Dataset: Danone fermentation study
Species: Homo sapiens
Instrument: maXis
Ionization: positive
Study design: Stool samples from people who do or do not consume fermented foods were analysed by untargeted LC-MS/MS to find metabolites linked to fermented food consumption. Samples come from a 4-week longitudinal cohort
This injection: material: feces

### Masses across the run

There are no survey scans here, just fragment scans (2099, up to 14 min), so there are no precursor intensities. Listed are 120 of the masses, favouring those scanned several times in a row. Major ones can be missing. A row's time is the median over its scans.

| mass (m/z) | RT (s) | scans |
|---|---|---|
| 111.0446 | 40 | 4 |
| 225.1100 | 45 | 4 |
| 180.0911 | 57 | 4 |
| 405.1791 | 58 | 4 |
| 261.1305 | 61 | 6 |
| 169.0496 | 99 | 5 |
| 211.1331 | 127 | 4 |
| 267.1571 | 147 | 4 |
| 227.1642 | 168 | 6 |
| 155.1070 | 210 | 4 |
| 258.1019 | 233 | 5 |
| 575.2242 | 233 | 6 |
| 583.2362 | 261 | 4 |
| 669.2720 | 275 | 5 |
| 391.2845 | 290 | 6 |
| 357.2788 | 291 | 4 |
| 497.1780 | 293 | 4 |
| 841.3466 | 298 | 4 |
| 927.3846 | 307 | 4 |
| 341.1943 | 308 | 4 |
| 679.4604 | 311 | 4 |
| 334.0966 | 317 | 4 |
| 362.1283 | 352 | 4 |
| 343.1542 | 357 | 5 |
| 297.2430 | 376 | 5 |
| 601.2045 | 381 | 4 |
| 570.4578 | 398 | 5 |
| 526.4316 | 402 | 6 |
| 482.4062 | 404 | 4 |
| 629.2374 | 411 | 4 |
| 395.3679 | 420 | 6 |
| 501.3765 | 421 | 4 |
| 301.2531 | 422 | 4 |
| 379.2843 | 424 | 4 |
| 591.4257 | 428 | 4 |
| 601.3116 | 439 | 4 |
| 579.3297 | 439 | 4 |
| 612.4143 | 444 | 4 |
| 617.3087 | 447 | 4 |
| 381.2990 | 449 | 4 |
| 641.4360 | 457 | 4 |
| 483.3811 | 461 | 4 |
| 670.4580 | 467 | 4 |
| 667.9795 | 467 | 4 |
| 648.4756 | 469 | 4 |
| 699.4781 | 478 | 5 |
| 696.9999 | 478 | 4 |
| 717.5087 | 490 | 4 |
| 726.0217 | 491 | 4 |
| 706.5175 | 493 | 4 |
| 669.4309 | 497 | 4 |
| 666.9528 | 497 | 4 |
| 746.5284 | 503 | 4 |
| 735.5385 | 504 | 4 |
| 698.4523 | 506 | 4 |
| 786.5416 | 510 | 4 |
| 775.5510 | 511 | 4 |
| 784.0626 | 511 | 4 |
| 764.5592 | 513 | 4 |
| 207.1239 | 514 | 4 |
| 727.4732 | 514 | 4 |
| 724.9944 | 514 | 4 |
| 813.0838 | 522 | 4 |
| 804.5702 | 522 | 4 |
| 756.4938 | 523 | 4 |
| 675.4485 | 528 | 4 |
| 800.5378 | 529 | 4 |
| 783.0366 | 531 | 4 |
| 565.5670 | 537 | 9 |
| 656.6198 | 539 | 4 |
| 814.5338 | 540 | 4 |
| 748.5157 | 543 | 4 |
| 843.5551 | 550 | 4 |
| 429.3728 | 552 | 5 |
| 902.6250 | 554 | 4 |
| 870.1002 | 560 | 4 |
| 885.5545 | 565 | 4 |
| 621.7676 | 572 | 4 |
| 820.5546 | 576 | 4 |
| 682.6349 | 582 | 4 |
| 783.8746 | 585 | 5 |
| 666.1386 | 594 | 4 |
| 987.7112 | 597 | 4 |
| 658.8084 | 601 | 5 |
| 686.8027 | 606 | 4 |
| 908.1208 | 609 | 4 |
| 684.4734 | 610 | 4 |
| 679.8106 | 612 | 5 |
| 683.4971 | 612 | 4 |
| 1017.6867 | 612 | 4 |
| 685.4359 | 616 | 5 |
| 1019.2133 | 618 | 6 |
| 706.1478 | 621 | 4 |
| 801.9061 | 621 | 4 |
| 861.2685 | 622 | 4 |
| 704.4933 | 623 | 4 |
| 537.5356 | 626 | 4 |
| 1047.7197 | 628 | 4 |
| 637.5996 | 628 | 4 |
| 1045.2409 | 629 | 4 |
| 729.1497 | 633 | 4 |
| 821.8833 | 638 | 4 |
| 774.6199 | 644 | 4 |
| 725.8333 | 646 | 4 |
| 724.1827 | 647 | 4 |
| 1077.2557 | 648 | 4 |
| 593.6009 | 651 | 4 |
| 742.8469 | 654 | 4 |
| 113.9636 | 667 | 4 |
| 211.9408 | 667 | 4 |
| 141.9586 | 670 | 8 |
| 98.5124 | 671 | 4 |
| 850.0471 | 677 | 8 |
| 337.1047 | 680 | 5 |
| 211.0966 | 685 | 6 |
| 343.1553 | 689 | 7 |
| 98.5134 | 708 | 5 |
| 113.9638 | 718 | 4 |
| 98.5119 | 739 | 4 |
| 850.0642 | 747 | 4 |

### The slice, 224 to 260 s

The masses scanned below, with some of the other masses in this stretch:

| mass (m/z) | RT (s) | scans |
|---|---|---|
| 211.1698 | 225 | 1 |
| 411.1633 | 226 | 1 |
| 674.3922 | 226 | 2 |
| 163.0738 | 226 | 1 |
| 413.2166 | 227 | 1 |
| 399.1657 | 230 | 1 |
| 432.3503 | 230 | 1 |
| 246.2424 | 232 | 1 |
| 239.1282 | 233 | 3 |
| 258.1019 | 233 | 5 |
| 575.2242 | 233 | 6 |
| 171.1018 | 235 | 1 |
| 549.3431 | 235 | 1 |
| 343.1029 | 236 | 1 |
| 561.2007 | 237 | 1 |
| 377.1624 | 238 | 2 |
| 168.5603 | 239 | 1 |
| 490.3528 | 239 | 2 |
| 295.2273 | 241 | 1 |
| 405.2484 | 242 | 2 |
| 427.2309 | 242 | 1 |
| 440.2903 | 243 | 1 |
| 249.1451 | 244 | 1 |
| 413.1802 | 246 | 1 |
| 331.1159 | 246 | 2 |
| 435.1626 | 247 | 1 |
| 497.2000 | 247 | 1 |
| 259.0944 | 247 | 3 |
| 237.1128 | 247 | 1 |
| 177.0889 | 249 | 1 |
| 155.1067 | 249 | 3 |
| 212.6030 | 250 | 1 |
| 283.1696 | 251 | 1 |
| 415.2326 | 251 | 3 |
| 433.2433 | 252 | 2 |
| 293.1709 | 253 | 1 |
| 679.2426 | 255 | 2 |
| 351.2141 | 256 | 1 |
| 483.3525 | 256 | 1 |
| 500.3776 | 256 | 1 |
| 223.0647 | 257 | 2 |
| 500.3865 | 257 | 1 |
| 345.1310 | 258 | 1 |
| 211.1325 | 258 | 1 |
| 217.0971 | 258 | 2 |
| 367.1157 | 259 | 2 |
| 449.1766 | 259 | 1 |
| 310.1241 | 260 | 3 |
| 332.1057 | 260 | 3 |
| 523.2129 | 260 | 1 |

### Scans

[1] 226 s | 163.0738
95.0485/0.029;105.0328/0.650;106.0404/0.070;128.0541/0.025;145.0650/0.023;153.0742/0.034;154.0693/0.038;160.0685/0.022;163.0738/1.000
Best ion formula, uncertain: C8H12NaO2+. This scan alone may not settle the call.

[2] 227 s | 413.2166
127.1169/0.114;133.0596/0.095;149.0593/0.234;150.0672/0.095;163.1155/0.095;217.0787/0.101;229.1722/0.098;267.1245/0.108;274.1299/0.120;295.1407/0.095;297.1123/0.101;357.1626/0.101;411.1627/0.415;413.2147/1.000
Best ion formula, uncertain: C19H34NaO8+. Another ion of the same compound would help confirm this.

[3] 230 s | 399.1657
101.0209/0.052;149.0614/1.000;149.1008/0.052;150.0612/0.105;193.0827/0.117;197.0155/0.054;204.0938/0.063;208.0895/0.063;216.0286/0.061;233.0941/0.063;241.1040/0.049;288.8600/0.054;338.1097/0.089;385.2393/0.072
Best ion formula, uncertain: C19H27O9+. This scan alone may not settle the call. Some main peaks are unassigned, so the spectrum may be mixed.

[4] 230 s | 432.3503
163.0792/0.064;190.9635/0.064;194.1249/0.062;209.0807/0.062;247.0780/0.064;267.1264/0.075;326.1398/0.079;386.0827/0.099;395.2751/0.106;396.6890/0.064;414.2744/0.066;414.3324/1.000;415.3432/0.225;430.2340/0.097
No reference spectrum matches. Formula: undetermined.

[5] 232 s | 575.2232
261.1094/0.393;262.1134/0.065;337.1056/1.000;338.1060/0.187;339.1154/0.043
Best ion formula, uncertain: C31H36NaO9+.
Fragment ions:
  m/z 261.1094 C13H18NaO4+

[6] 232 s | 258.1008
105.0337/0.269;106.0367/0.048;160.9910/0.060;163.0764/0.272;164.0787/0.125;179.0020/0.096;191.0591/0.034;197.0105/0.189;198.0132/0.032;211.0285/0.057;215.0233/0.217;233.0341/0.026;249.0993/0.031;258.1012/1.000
Likely calcium adduct ion: CaC10H20NO4+.

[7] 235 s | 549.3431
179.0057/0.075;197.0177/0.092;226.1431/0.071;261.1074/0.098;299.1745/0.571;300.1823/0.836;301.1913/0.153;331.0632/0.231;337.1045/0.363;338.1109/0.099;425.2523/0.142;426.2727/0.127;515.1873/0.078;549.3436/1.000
Ion C32H45N4O4+, likely [M+H]+ of C32H44N4O4; structure open. Class: Tetrapyrroles and derivatives. This scan alone may not settle the call.
Fragment ions:
  m/z 549.3436 C32H45N4O4+ (precursor)
  m/z 426.2727 C25H36N3O3+
  m/z 425.2523 C24H33N4O3+
  m/z 337.1045 C18H15N3O4+•
  m/z 301.1913 C18H25N2O2+
  m/z 300.1823 C18H24N2O2+•
  m/z 299.1745 C18H23N2O2+
  m/z 226.1431 C12H20NO3+

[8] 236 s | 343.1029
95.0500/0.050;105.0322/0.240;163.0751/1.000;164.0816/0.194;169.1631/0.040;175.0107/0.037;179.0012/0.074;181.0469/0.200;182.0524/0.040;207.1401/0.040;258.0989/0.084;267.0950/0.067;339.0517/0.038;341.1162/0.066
Ion C15H19O9+, likely [M+H-H2O]+ of C15H20O10; structure open. This scan alone may not settle the call.
Fragment ions:
  m/z 163.0751 C10H11O2+
Chance of each structure for C15H20O10 [M+H-H2O]+:
  COc1cc(C(=O)OCC2OC(O)C(O)C(O)C2O)cc(OC)c1O 42%
  Benzoic acid + 1O, 2MeO, O-Hex, COc1cc(C(=O)OC2OC(CO)C(O)C(O)C2O)cc(OC)c1O 8%
  COc1cc(C(=O)OC2C(O)OC(CO)C(O)C2O)cc(OC)c1O 4%
  COc1cc(C(=O)OCC(O)C(O)C(O)C(O)C=O)cc(OC)c1O (in silico) 3%
  none of these 43%

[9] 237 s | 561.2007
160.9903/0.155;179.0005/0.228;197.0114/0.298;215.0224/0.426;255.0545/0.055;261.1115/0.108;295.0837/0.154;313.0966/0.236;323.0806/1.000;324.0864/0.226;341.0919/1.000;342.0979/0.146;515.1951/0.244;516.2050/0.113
Best ion formula, uncertain: C29H29F4N2O5+. This scan alone may not settle the call.
Fragment ions:
  m/z 516.2050 C28H28F4N2O3+•
  m/z 515.1951 C28H27F4N2O3+ loss of CH2O2
  m/z 215.0224 C8H6FNO5+•

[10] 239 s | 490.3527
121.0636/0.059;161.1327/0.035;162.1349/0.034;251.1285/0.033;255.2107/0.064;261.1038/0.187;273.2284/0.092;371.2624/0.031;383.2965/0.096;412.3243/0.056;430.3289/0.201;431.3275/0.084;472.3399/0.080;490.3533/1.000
Best ion formula, uncertain: C29H48NO5+.

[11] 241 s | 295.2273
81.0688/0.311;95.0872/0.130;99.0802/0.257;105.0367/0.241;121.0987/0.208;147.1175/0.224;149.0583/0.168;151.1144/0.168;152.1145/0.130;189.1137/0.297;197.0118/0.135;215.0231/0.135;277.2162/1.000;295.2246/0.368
Ion formula C18H31O3+; adduct and structure open.

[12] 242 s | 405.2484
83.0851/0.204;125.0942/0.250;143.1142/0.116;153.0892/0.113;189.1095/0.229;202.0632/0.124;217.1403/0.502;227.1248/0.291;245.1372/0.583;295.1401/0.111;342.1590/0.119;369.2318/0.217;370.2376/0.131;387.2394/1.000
Ion formula C20H37O8+; adduct and structure open. This scan alone may not settle the call.

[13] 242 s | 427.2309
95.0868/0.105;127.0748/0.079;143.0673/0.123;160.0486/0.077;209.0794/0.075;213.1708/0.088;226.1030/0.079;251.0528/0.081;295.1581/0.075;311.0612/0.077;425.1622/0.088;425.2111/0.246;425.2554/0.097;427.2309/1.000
Best ion formula, uncertain: C20H36NaO8+. Another ion of the same compound would help confirm this.

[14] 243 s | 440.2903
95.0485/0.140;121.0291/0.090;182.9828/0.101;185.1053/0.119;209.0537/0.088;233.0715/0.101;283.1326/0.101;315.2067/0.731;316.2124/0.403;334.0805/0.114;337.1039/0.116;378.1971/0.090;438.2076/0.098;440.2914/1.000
Ion C26H38N3O3+, likely [M+H]+ of C26H37N3O3; structure open. This scan alone may not settle the call.
Fragment ions:
  m/z 440.2914 C26H38N3O3+ (precursor)
  m/z 316.2124 C19H28N2O2+•
  m/z 315.2067 C19H27N2O2+
  m/z 283.1326 C18H19O3+
  m/z 233.0715 C15H9N2O+
  m/z 121.0291 C7H5O2+
  m/z 95.0485 C6H7O+

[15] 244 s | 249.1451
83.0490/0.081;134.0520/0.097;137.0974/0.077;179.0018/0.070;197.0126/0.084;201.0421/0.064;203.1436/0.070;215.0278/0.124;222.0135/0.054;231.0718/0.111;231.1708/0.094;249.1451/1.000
Ion formula C13H22NaO3+; adduct and structure open. Another ion of the same compound would help confirm this.

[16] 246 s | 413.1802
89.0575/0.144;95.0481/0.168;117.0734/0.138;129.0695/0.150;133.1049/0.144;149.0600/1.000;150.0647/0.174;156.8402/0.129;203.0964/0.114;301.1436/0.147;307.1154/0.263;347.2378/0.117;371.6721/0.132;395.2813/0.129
Best ion formula, uncertain: C21H25N4O5+. This scan alone may not settle the call.
Fragment ions:
  m/z 307.1154 C14H17N3O5+•
  m/z 149.0600 C9H9O2+
  m/z 129.0695 C10H9+

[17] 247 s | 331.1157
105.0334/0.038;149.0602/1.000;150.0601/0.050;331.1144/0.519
Best ion formula, uncertain: C16H20NaO6+. This scan alone may not settle the call.
Fragment ions:
  m/z 331.1144 C16H20NaO6+ (precursor)
  m/z 149.0602 C9H9O2+

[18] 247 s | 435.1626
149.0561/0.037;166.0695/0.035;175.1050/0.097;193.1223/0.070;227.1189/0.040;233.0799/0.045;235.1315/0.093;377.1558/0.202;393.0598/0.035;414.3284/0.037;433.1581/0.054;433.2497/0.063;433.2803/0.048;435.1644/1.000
Best ion formula, uncertain: C20H28NaO9+. This scan alone may not settle the call.

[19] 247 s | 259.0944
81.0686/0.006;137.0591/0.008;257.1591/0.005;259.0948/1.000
Best ion formula, uncertain: C13H16NaO4+. This scan alone may not settle the call.

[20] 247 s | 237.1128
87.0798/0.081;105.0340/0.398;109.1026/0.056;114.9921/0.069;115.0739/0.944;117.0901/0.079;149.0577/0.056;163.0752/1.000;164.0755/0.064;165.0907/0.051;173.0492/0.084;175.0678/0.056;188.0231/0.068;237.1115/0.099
Ion C13H17O4+, likely [M+H]+ of C13H16O4; structure open. Class: Benzene and substituted derivatives. This scan alone may not settle the call.
Fragment ions:
  m/z 237.1115 C13H17O4+ (precursor)
  m/z 165.0907 C10H13O2+ loss of C3H4O2
  m/z 163.0752 C10H11O2+ loss of C3H6O2
  m/z 117.0901 C6H13O2+
  m/z 105.0340 C7H5O+
  m/z 87.0798 C5H11O+

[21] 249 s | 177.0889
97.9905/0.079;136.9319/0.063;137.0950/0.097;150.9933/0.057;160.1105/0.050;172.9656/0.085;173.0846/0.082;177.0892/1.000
Best ion formula, uncertain: C9H14NaO2+. This scan alone may not settle the call.

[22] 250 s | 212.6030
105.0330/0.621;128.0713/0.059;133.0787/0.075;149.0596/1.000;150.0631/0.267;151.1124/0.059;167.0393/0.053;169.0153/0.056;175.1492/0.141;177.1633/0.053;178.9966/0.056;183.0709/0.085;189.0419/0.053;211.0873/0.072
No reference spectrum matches. Formula: undetermined.

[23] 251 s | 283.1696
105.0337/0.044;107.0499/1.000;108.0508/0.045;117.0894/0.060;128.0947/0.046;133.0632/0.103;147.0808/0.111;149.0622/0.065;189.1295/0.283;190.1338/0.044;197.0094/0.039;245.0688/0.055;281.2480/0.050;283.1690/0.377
Ion C19H23O2+, likely [M+H]+ of C19H22O2; structure open. This scan alone may not settle the call.
Fragment ions:
  m/z 283.1690 C19H23O2+ (precursor)
  m/z 147.0808 C10H11O+
  m/z 107.0499 C7H7O+
  m/z 105.0337 C7H5O+

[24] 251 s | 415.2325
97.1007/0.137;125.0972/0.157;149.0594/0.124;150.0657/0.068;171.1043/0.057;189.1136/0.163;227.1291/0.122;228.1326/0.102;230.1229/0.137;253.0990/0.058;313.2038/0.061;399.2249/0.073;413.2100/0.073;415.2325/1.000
Ion formula C21H35O8+; adduct and structure open. This scan alone may not settle the call.

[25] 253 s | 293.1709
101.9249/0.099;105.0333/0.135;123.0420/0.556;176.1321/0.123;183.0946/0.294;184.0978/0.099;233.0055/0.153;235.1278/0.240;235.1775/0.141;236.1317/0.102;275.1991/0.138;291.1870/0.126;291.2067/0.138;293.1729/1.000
Best ion formula, uncertain: C15H26NaO4+. This scan alone may not settle the call.

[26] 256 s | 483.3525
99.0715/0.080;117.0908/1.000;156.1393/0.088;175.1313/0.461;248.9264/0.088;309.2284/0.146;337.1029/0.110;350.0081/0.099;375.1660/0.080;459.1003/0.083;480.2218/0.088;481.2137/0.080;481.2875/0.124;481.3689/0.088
Tentatively PPG (8), CC(O)COC(C)COC(C)COC(C)COC(C)COC(C)COC(C)COC(C)CO (C24H50O9, [M+H]+). Class: Organooxygen compounds.
Fragment ions:
  m/z 309.2284 C15H33O6+
  m/z 117.0908 C6H13O2+
Chance of each structure for C24H50O9 [M+H]+:
  PPG (8), CC(O)COC(C)COC(C)COC(C)COC(C)COC(C)COC(C)COC(C)CO 60%
  CC(O)COC(C)COC(C)COC(C)COCC(C)OCC(C)OCC(C)OCC(C)O 9%
  none of these 31%

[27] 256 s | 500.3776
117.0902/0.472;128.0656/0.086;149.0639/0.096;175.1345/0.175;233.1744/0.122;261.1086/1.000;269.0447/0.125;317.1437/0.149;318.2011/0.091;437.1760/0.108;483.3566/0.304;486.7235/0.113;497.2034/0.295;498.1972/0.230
Comes out with scan 26, and together they fit one molecule, C24H50O9, as [M+H]+ there and [M+NH4]+ here. So this ion is probably C24H54NO9+.

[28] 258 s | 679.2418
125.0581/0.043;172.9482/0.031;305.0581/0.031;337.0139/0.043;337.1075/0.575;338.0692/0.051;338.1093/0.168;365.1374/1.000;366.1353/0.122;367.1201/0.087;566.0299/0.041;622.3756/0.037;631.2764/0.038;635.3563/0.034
Ion C35H35N8O5S+, likely [M+H]+ of C35H34N8O5S; structure open. This scan alone may not settle the call.
Chance of each structure for C35H34N8O5S [M+H]+:
  [C-]#[N+]C(=Cc1cc2c(s1)-c1ccc(N(C)CCOC(=O)NCc3ccc(COc4nc(N)nc5nc[nH]c45)cc3)cc1C2(C)C)C(=O)OC 20%
  COC(=O)C(C#N)=Cc1cc2c(s1)-c1ccc(N(C)CCOC(=O)NCc3ccc(COc4nc(N)nc5nc[nH]c45)cc3)cc1C2(C)C 11%
  none of these 69%

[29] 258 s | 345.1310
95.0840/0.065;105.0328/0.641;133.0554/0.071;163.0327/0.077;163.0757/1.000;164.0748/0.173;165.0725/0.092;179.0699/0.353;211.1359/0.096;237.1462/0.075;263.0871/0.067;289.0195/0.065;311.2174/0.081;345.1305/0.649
Best ion formula, uncertain: C17H22NaO6+.
Fragment ions:
  m/z 345.1305 C17H22NaO6+ (precursor)
  m/z 263.0871 C12H16NaO5+ loss of C5H6O
  m/z 179.0699 C10H11O3+
  m/z 163.0757 C10H11O2+
  m/z 105.0328 C7H5O+

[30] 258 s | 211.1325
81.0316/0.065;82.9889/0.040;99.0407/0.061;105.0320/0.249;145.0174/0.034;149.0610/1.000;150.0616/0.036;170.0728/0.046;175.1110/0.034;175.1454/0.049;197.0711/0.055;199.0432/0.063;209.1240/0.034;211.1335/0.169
Ion formula C12H19O3+; adduct and structure open. This scan alone may not settle the call.

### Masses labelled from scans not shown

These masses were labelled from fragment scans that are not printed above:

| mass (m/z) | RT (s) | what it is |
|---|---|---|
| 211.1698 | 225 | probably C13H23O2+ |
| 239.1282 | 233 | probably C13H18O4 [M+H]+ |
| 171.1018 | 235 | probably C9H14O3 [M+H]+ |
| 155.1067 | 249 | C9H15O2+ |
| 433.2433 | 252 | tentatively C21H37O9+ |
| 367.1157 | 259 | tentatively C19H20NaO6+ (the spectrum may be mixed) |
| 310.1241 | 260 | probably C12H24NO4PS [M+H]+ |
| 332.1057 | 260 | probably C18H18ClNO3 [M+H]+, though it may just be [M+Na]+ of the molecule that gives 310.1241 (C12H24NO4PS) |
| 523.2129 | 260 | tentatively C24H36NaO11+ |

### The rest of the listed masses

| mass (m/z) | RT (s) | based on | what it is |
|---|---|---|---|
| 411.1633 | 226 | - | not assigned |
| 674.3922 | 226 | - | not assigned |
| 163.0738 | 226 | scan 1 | tentatively C8H12NaO2+ |
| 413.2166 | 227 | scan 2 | tentatively C19H34NaO8+ |
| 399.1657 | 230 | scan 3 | tentatively C19H27O9+ (the spectrum may be mixed) |
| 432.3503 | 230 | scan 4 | not assigned |
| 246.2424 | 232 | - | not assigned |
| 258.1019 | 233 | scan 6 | probably a calcium adduct ion |
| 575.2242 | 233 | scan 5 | tentatively C31H36NaO9+ |
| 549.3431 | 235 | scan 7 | probably C32H44N4O4 [M+H]+ |
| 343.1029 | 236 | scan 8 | probably C15H20O10 [M+H-H2O]+ |
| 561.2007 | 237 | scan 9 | tentatively C29H29F4N2O5+ |
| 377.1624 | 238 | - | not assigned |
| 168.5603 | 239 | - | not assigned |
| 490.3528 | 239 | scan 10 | tentatively C29H48NO5+ |
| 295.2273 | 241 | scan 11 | probably C18H31O3+ |
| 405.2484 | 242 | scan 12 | probably C20H37O8+ |
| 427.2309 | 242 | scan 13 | tentatively C20H36NaO8+ |
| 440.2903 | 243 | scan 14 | probably C26H37N3O3 [M+H]+ |
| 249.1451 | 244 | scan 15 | probably C13H22NaO3+ |
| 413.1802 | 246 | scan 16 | tentatively C21H25N4O5+ |
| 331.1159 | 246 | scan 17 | tentatively C16H20NaO6+ |
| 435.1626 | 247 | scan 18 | tentatively C20H28NaO9+ |
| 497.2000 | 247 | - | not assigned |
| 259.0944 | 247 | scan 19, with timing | probably [M+Na]+ of the molecule that gives 237.1128 (C13H16O4) |
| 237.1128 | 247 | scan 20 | probably C13H16O4 [M+H]+ |
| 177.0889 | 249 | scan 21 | tentatively C9H14NaO2+ |
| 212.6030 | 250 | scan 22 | not assigned |
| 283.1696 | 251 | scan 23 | probably C19H22O2 [M+H]+ |
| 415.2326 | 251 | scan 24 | probably C21H35O8+ |
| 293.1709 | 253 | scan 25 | tentatively C15H26NaO4+ |
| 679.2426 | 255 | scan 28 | probably C35H34N8O5S [M+H]+ |
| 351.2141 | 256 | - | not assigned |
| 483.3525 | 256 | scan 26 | tentatively PPG (8), C24H50O9 [M+H]+, usually a lab contaminant |
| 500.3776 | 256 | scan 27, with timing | probably [M+NH4]+ of the molecule that gives 483.3525 (tentatively PPG (8)), usually a lab contaminant |
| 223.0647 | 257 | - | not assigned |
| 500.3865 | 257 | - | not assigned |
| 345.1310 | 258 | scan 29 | tentatively C17H22NaO6+ |
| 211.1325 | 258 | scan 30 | probably C12H19O3+ |
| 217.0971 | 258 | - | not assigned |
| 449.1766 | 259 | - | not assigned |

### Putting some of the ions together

- At 247 s, 2 masses probably come from one molecule, C13H16O4: 237.1128 [M+H]+ and 259.0944 [M+Na]+.
- At 256 s, 2 masses probably come from one molecule, tentatively PPG (8) (C24H50O9), usually a lab contaminant: 483.3525 [M+H]+ and 500.3776 [M+NH4]+.